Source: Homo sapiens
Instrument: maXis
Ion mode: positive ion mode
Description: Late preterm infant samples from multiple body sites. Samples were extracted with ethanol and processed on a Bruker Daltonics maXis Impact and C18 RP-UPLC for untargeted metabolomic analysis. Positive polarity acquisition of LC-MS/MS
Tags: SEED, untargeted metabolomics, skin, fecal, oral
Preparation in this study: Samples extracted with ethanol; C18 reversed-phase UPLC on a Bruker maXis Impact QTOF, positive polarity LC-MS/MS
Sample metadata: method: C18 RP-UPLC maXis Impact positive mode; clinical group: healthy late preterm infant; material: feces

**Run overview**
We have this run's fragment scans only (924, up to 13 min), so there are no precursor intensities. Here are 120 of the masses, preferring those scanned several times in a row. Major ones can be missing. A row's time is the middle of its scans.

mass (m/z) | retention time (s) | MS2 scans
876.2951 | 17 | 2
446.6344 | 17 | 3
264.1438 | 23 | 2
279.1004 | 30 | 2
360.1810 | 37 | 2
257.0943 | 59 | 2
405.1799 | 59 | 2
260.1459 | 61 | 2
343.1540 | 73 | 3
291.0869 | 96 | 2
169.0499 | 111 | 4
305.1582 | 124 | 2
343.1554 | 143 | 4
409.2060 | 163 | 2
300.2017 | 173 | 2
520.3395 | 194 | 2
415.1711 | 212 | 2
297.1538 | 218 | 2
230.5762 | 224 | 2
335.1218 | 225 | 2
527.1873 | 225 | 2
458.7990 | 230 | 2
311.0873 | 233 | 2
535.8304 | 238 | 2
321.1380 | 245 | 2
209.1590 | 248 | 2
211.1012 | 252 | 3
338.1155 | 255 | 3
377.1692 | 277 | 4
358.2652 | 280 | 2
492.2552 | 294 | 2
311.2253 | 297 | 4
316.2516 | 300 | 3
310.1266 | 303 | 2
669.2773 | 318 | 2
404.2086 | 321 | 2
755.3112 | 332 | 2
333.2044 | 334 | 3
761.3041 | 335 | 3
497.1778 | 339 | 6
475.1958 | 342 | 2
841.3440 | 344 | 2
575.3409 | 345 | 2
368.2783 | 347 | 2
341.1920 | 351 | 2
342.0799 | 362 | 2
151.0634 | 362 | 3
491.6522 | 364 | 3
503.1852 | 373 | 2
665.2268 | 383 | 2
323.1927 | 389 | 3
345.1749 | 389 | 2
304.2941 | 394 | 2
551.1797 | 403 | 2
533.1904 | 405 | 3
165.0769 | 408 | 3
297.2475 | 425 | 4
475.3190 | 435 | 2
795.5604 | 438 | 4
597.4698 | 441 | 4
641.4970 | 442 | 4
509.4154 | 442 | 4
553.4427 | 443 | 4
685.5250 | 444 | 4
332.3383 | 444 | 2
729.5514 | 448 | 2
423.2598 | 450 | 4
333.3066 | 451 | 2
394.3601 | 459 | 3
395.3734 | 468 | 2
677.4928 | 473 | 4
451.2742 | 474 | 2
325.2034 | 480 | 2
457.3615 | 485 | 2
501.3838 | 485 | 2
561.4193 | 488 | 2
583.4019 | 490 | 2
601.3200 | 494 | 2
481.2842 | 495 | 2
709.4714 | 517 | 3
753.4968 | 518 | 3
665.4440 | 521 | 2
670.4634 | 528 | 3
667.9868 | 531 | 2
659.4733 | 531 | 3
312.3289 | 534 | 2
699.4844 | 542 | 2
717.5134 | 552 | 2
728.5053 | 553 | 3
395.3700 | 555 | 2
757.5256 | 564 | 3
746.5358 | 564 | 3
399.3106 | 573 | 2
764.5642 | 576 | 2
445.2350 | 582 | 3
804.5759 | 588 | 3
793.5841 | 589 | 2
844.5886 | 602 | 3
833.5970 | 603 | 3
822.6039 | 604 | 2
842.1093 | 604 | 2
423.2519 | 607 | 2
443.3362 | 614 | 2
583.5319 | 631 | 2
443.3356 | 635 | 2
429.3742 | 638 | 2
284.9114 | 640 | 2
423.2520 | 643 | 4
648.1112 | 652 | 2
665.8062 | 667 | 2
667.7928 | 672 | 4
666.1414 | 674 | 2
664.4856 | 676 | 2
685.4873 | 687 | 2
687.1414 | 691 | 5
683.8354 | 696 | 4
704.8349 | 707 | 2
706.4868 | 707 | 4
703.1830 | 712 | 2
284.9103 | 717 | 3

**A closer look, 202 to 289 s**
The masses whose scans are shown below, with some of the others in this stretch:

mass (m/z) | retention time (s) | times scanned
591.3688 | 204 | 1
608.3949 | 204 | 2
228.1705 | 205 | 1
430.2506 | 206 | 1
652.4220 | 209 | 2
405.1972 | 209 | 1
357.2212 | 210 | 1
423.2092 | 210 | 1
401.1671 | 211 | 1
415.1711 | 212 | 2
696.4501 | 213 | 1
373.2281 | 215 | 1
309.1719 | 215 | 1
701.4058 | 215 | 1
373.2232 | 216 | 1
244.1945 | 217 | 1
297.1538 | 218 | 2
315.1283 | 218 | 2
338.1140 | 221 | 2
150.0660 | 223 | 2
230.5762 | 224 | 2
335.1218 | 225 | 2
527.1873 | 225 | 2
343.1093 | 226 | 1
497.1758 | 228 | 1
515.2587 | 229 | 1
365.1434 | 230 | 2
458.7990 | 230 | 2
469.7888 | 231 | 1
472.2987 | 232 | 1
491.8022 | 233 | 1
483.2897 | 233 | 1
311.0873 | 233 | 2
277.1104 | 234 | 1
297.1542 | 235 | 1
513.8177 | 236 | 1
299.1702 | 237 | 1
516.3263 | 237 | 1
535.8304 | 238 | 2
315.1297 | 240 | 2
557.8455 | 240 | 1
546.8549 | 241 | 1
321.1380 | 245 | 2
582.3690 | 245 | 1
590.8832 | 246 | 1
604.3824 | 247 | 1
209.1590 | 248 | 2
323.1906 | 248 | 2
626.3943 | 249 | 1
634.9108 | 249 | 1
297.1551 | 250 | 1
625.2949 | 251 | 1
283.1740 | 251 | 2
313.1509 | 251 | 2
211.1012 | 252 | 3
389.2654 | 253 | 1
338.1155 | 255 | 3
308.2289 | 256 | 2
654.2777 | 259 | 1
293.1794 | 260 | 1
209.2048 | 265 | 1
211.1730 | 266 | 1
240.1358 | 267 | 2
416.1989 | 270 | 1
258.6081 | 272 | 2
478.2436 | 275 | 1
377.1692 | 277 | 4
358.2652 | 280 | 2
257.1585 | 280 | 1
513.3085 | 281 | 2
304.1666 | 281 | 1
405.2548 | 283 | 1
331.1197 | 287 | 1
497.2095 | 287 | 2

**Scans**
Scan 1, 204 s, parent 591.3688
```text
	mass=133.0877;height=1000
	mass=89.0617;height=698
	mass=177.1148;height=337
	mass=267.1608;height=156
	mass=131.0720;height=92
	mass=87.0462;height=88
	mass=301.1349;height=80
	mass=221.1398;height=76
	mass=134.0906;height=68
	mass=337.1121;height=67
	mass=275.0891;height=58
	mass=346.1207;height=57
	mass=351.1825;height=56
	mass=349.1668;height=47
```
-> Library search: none. No formula scored well. Low-mass fragments fit 89.0617 C4H9O2+, 87.0462 C4H7O2+. Often a marker: 89.0617 (polyethylene glycol unit); isomers are possible.

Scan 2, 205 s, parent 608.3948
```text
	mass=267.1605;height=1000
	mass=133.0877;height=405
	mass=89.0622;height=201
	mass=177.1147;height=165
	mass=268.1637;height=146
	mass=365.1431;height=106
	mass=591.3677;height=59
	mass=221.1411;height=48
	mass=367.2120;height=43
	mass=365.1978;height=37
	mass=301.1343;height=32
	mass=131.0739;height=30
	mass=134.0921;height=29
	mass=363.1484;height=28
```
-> [M+NH4]+ of C26H54O14, probably HO-PEG13-OH, OCCOCCOCCOCCOCCOCCOCCOCCOCCOCCOCCOCCOCCO. A better scan would help confirm this.
Annotated peaks: m/z 267.1605 C15H23O4+; m/z 133.0877 C6H13O3+ (*CCOCCOCCO)
Candidates for C26H54O14 [M+NH4]+, with the chance of each: HO-PEG13-OH, OCCOCCOCCOCCOCCOCCOCCOCCOCCOCCOCCOCCOCCO, p=79%; not listed, p=21%

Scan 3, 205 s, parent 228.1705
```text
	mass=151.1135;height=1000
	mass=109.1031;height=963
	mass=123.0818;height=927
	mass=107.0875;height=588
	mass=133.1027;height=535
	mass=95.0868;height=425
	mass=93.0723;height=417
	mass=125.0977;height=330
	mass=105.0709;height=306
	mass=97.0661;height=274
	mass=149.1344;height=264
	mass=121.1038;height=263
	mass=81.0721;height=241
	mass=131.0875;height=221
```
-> Ion C13H23O3+, likely [M+H]+ of C13H22O3; structure open. The selected precursor is its M+1 isotope peak.

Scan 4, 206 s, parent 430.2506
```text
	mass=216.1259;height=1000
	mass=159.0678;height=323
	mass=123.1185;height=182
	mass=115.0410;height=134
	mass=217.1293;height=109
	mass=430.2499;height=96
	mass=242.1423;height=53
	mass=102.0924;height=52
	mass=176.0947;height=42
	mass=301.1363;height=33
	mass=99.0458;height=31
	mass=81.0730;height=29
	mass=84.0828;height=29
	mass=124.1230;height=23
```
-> [M+H]+ of C21H35NO8, probably COC(=O)CCC(=O)OCCN1C(C)(C)CC(OC(=O)CCC(=O)OC)CC1(C)C. Likely class: Carboxylic acids and derivatives.
Annotated peaks: m/z 430.2499 C21H36NO8+ precursor; m/z 242.1423 C12H20NO4+; m/z 216.1259 C10H18NO4+; m/z 123.1185 C9H15+; m/z 115.0410 C5H7O3+ (*C(=O)CCC(=O)OC); m/z 102.0924 C5H12NO+
Candidates for C21H35NO8 [M+H]+, with the chance of each: COC(=O)CCC(=O)OCCN1C(C)(C)CC(OC(=O)CCC(=O)OC)CC1(C)C, p=78%; not listed, p=22%

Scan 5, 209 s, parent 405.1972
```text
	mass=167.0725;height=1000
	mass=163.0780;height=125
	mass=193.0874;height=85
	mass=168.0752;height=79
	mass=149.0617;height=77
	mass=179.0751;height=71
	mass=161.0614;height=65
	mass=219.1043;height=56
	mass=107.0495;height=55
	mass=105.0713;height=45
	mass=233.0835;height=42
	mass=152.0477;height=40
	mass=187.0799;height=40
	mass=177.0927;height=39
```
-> Composition C22H29O7+; not identified further.
Annotated peaks: m/z 233.0835 C13H13O4+; m/z 219.1043 C13H15O3+; m/z 193.0874 C11H13O3+; m/z 167.0725 C9H11O3+; m/z 161.0614 C10H9O2+; m/z 149.0617 C9H9O2+; m/z 107.0495 C7H7O+; m/z 105.0713 C8H9+
Candidates, with the chance of each: COc1cc(CCC(=O)CC(O)CCc2cc(OC)c(O)c(OC)c2)ccc1O as [M+H]+, p=9%; 5,5'-Dimethoxysecoisolariciresinol, COc1cc(CC(CO)C(CO)Cc2cc(OC)c(O)c(OC)c2)cc(OC)c1O as [M+H-H2O]+, p=4%; COc1cc(CC(O)C(O)CC(O)CCc2cc(OC)c(O)c(OC)c2)ccc1O as [M+H-H2O]+, p=4%; not listed, p=83%

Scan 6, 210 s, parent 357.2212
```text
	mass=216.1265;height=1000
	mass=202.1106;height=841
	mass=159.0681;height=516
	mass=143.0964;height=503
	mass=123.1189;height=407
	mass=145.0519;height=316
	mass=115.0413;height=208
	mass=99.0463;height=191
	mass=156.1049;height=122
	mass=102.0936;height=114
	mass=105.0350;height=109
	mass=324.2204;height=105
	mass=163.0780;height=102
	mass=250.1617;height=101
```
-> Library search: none. No formula scored well. Low-mass fragments fit 123.1189 C9H15+.

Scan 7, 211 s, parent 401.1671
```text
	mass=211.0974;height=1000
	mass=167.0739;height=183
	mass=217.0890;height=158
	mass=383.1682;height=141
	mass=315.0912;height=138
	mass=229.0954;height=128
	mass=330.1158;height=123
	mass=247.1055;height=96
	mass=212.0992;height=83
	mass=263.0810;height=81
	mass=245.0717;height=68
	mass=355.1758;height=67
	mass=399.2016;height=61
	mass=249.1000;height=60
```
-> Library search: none. Tentative formulas, best first: C20H25N4O3S+, score 0.11.

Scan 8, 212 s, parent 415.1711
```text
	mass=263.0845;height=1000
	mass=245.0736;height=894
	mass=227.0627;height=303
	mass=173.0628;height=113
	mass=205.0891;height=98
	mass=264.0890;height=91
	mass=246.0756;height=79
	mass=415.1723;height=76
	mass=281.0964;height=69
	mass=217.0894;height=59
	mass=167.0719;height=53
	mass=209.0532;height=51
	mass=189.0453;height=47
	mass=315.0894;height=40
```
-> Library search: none. Tentative formulas, best first: C22H27N2O4S+, score 0.47.

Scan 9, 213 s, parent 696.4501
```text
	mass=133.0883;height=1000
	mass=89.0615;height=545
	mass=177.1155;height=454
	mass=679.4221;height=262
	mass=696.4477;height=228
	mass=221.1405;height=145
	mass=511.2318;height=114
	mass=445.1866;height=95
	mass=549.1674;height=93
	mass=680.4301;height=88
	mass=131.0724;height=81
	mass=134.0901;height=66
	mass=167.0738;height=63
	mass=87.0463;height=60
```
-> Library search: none. No formula scored well. Mass differences fit NH3 to 679.4221. Low-mass fragments fit 89.0615 C4H9O2+. Often a marker: 89.0615 (polyethylene glycol unit); isomers are possible.

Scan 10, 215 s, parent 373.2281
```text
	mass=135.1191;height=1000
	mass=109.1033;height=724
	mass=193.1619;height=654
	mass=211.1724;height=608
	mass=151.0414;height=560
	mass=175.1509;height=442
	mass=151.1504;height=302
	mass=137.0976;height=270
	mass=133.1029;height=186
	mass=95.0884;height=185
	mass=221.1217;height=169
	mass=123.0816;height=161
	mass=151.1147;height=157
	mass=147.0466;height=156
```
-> Composition C19H33O7+; not identified further. A better scan would help confirm this. Much of the strong signal is not assigned to this ion.

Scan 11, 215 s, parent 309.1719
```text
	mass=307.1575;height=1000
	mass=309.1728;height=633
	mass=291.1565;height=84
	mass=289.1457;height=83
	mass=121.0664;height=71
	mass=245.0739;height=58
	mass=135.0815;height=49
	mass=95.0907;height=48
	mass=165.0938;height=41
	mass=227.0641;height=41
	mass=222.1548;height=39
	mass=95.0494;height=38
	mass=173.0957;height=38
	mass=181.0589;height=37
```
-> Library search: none. Tentative formulas, best first: C14H29O5S+, score 0.20.

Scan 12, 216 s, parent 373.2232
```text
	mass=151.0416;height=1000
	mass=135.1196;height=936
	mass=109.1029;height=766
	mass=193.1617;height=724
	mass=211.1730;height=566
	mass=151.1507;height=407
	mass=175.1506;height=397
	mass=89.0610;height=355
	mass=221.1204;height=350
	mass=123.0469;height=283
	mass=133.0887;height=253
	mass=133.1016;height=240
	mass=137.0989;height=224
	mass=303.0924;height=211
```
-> Composition C19H33O7+; not identified further. A better scan would help confirm this. Much of the strong signal is not assigned to this ion.

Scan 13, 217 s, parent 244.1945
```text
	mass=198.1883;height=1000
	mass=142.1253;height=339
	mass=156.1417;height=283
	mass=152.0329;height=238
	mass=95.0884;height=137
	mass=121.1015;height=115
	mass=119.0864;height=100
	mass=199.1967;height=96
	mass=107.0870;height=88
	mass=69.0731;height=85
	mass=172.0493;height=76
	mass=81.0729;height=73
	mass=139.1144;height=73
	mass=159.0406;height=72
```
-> Tentative composition C13H26NO3+. A better scan would help confirm this.

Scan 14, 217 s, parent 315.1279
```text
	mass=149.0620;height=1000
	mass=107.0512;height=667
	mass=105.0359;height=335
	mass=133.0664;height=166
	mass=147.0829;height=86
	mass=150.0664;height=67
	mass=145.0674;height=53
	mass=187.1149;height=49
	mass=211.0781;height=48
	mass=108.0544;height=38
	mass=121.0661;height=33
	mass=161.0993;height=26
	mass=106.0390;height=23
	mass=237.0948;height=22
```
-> [M+H]+ of C18H18O5, probably Diethylene glycol dibenzoate, O=C(OCCOCCOC(=O)c1ccccc1)c1ccccc1.
Annotated peaks: m/z 211.0781 C14H11O2+; m/z 149.0620 C9H9O2+ (*CCOC(=O)c1ccccc1); m/z 133.0664 C9H9O+; m/z 107.0512 C7H7O+ (*C(=O)c1ccccc1)
Candidates for C18H18O5 [M+H]+, with the chance of each: Diethylene glycol dibenzoate, O=C(OCCOCCOC(=O)c1ccccc1)c1ccccc1, p=90%; not listed, p=10%

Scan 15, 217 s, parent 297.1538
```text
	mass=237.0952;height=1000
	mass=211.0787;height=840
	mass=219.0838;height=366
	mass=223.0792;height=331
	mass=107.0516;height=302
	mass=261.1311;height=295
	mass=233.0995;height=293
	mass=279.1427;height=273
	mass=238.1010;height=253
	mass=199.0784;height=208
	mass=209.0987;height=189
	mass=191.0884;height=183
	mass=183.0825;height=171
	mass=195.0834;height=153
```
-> Reads as metal adduct ion.

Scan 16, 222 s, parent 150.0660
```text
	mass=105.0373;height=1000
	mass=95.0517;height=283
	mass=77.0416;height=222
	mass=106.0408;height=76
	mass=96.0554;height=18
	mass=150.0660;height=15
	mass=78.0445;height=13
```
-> Tentative composition C7H8N3O+. A better scan would help confirm this. Much of the strong signal is not assigned to this ion.

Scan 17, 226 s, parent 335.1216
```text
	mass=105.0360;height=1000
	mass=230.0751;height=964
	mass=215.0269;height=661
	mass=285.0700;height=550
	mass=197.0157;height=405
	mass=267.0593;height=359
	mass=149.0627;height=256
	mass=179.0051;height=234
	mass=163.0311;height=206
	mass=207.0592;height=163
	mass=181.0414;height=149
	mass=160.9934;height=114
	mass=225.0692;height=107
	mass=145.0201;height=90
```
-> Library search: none. Tentative formulas, best first: C17H17F2N2O3+, score 0.08. Mass differences fit C5H8 to 267.0593.

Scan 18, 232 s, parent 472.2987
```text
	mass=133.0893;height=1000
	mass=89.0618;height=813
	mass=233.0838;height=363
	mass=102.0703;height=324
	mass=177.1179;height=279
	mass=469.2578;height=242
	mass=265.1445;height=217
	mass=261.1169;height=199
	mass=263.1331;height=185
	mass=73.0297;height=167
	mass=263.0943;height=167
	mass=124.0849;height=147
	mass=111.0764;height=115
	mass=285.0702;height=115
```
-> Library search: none. No formula scored well. Low-mass fragments fit 89.0618 C4H9O2+, 73.0297 C3H5O2+. Often a marker: 89.0618 (polyethylene glycol unit); isomers are possible.

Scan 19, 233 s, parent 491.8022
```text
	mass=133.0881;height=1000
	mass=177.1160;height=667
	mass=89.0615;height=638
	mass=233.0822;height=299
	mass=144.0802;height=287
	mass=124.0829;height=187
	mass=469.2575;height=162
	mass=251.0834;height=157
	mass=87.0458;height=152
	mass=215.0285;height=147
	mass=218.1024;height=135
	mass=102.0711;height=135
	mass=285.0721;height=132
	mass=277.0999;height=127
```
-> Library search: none. No formula scored well. Low-mass fragments fit 89.0615 C4H9O2+, 87.0458 C4H7O2+. Often a marker: 89.0615 (polyethylene glycol unit); isomers are possible.

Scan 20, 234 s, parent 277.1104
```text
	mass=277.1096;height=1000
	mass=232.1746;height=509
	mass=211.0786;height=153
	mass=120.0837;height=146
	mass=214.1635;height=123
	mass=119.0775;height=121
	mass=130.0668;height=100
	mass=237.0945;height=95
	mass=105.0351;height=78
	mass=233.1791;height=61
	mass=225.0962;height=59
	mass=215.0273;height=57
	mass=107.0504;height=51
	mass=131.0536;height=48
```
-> Tentative composition C15H17O5+. A better scan would help confirm this. Much of the strong signal is not assigned to this ion.

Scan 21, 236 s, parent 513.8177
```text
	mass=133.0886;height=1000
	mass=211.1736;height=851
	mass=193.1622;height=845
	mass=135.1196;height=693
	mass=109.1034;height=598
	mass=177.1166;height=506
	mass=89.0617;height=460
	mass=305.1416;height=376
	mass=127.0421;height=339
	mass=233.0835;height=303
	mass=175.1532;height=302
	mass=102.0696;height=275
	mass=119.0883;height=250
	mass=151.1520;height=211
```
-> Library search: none. No formula scored well. Low-mass fragments fit 89.0617 C4H9O2+. Often a marker: 89.0617 (polyethylene glycol unit); isomers are possible.

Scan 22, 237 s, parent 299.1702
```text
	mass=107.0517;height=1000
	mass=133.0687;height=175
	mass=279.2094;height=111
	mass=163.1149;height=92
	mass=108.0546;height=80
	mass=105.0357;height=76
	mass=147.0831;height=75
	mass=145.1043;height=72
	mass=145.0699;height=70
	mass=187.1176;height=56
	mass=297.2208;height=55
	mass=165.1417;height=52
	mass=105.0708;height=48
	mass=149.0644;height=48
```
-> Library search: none. Tentative formulas, best first: C16H27O3S+, score 0.10.

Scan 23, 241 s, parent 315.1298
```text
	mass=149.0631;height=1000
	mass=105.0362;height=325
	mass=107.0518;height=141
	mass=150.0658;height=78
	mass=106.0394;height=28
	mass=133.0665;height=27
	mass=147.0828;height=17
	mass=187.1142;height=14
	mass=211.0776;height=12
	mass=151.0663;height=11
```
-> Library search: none. Tentative formulas, best first: C16H19N4OS+, score 0.32.

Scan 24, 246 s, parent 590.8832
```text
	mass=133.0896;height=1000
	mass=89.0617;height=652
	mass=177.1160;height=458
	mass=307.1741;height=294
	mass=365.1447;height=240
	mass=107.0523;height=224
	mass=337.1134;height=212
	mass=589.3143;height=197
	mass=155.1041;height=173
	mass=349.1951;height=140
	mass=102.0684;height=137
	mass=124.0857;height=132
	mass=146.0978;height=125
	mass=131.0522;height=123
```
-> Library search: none. No formula scored well. Low-mass fragments fit 89.0617 C4H9O2+. Often a marker: 89.0617 (polyethylene glycol unit); isomers are possible.

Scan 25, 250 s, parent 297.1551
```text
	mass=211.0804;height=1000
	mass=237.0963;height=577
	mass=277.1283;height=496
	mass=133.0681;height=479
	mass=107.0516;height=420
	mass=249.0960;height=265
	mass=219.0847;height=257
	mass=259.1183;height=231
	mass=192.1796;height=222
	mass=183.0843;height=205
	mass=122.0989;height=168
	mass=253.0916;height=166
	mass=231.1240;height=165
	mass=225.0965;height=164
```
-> Reads as metal adduct ion. A better scan would help confirm this.

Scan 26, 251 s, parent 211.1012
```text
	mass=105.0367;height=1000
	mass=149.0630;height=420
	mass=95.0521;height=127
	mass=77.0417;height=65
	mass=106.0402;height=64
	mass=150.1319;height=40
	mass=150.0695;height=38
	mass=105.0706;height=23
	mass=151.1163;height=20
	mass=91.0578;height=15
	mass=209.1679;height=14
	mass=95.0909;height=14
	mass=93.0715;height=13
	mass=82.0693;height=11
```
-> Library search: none. Tentative formulas, best first: C8H19O4S+, score 0.37.

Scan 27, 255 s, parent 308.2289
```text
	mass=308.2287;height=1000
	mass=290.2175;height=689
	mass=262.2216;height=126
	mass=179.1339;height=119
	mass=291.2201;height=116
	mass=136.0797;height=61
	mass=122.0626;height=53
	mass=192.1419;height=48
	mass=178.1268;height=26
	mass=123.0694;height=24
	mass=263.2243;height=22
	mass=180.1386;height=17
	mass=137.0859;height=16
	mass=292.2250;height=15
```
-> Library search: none. No formula scored well. Mass differences fit H2O to 290.2175, CH2O2 to 262.2216.

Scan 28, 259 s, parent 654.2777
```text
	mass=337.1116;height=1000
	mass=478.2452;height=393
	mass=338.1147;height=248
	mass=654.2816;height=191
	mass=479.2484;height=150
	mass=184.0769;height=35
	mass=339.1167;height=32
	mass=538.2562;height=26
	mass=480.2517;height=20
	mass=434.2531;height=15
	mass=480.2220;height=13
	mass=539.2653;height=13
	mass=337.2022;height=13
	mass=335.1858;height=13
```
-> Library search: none. Tentative formulas, best first: C31H44NO14+, score 0.25. Mass differences fit C6H8O6 to 478.2452.

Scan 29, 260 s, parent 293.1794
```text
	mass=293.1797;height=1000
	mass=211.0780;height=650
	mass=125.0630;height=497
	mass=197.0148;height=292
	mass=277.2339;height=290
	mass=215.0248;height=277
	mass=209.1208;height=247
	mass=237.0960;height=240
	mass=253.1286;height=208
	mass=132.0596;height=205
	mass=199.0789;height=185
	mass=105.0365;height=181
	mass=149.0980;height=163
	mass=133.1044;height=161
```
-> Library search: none. No formula scored well.

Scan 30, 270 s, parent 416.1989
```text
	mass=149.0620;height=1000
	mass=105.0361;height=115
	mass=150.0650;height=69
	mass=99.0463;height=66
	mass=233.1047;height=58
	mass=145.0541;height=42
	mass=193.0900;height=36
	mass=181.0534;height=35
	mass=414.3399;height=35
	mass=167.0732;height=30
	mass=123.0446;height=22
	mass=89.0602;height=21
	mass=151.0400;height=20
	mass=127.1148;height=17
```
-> Tentative composition C19H30NO9+.
Annotated peaks: m/z 149.0620 C9H9O2+
Candidates for C19H26O9 [M+NH4]+, with the chance of each: O=C(O)CCC(=O)OCCOCCOCCOCCOC(=O)c1ccccc1 (in silico), p=17%; not listed, p=83%

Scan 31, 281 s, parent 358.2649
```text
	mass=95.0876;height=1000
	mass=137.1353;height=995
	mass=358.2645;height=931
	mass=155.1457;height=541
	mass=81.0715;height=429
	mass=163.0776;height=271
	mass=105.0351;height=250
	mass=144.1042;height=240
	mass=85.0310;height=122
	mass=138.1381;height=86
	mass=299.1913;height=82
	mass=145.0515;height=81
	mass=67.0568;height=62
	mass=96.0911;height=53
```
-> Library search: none. No formula scored well. Low-mass fragments fit 95.0876 C7H11+, 81.0715 C6H9+.

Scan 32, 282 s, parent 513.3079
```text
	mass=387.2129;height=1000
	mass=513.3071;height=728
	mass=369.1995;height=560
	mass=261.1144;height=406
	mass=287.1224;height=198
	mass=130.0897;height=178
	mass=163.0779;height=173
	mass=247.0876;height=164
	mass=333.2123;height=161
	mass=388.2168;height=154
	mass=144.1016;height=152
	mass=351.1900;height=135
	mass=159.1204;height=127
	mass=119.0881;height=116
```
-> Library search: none. No formula scored well.

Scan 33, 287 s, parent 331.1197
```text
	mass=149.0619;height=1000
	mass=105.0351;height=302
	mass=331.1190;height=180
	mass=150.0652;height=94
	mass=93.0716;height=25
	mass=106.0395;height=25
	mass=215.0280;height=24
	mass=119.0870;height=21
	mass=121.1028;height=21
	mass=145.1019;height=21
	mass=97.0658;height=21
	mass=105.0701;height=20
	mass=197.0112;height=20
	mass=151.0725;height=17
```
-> Level 3: related to the [M+H]+ ion of Diffractaic acid, COc1cc(C)c(C(=O)Oc2cc(C)c(C(=O)O)c(O)c2C)c(OC)c1C, with -C2H4O (-44.0262 Da). 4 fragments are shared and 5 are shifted. Likely C18H18O6, observed as [M+H]+. The link is tentative.
Annotated peaks: m/z 331.1190 C18H19O6+ precursor; m/z 149.0619 C9H9O2+; m/z 105.0701 C8H9+; m/z 105.0351 C7H5O+; m/z 93.0716 C7H9+

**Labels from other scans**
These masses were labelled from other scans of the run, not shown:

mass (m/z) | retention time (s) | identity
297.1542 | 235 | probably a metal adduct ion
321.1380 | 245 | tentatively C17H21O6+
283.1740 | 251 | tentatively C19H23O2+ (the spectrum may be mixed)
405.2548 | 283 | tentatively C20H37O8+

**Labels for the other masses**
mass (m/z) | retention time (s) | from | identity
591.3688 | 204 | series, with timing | probably [M+H]+ of the molecule that gives 608.3949 (likely HO-PEG13-OH), usually a lab contaminant
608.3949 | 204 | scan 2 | likely HO-PEG13-OH, C26H54O14 [M+NH4]+, usually a lab contaminant
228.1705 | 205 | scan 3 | perhaps an isotope peak of C13H23O3+
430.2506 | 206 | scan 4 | likely COC(=O)CCC(=O)OCCN1C(C)(C)CC(OC(=O)CCC(=O)OC)CC1(C)C, C21H35NO8 [M+H]+, usually a lab contaminant
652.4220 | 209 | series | probably a PEG-type polymer or detergent, one of a series with steps of C2H4O
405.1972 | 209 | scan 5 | C22H29O7+
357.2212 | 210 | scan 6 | not assigned
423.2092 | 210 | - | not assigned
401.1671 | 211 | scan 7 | not assigned
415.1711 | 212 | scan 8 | not assigned
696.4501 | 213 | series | probably a PEG-type polymer or detergent, one of a series with steps of C2H4O
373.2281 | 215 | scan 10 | probably C19H33O7+ (the spectrum may be mixed)
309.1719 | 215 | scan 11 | not assigned
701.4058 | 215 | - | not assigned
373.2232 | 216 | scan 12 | probably C19H33O7+ (the spectrum may be mixed)
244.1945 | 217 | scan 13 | tentatively C13H26NO3+
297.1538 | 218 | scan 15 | probably a metal adduct ion
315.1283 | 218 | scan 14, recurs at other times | likely Diethylene glycol dibenzoate, C18H18O5 [M+H]+, usually a lab contaminant (perhaps background, or a peak's tail)
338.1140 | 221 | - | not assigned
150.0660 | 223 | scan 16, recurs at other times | tentatively C7H8N3O+ (the spectrum may be mixed) (perhaps background, or a peak's tail)
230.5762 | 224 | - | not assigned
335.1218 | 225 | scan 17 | not assigned
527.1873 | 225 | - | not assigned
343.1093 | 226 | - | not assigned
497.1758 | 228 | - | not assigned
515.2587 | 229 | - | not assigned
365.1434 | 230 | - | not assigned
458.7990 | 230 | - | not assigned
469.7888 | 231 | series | probably a PEG-type polymer or detergent, one of a series with steps of C2H4O
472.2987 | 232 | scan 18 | not assigned
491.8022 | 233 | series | probably a PEG-type polymer or detergent, one of a series with steps of C2H4O
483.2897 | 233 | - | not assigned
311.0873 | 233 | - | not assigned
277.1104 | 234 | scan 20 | tentatively C15H17O5+ (the spectrum may be mixed)
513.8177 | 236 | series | probably a PEG-type polymer or detergent, one of a series with steps of C2H4O
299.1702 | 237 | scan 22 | not assigned
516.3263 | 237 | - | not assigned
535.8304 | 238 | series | probably a PEG-type polymer or detergent, one of a series with steps of C2H4O
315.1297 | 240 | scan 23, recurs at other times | not assigned (perhaps background, or a peak's tail)
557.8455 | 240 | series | probably a PEG-type polymer or detergent, one of a series with steps of C2H4O
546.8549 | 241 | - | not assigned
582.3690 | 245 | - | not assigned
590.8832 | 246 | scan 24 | not assigned
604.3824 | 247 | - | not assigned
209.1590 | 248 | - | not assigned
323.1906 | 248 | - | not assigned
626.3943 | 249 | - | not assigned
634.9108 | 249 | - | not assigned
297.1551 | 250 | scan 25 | probably a metal adduct ion
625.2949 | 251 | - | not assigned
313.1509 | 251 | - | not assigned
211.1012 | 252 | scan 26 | not assigned
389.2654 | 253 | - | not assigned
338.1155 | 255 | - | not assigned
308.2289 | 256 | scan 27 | not assigned
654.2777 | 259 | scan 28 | not assigned
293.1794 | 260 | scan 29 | not assigned
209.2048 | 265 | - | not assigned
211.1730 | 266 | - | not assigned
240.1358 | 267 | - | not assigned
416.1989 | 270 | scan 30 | tentatively C19H30NO9+
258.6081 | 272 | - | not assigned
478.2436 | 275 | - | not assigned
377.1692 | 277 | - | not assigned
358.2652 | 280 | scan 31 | not assigned
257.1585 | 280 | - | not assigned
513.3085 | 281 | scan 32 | not assigned
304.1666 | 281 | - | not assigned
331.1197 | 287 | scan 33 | probably C18H18O6 [M+H]+
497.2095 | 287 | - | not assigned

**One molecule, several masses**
- At 204 s, 2 masses probably come from one molecule, likely HO-PEG13-OH (C26H54O14), usually a lab contaminant: 608.3949 [M+NH4]+ and 591.3688 [M+H]+.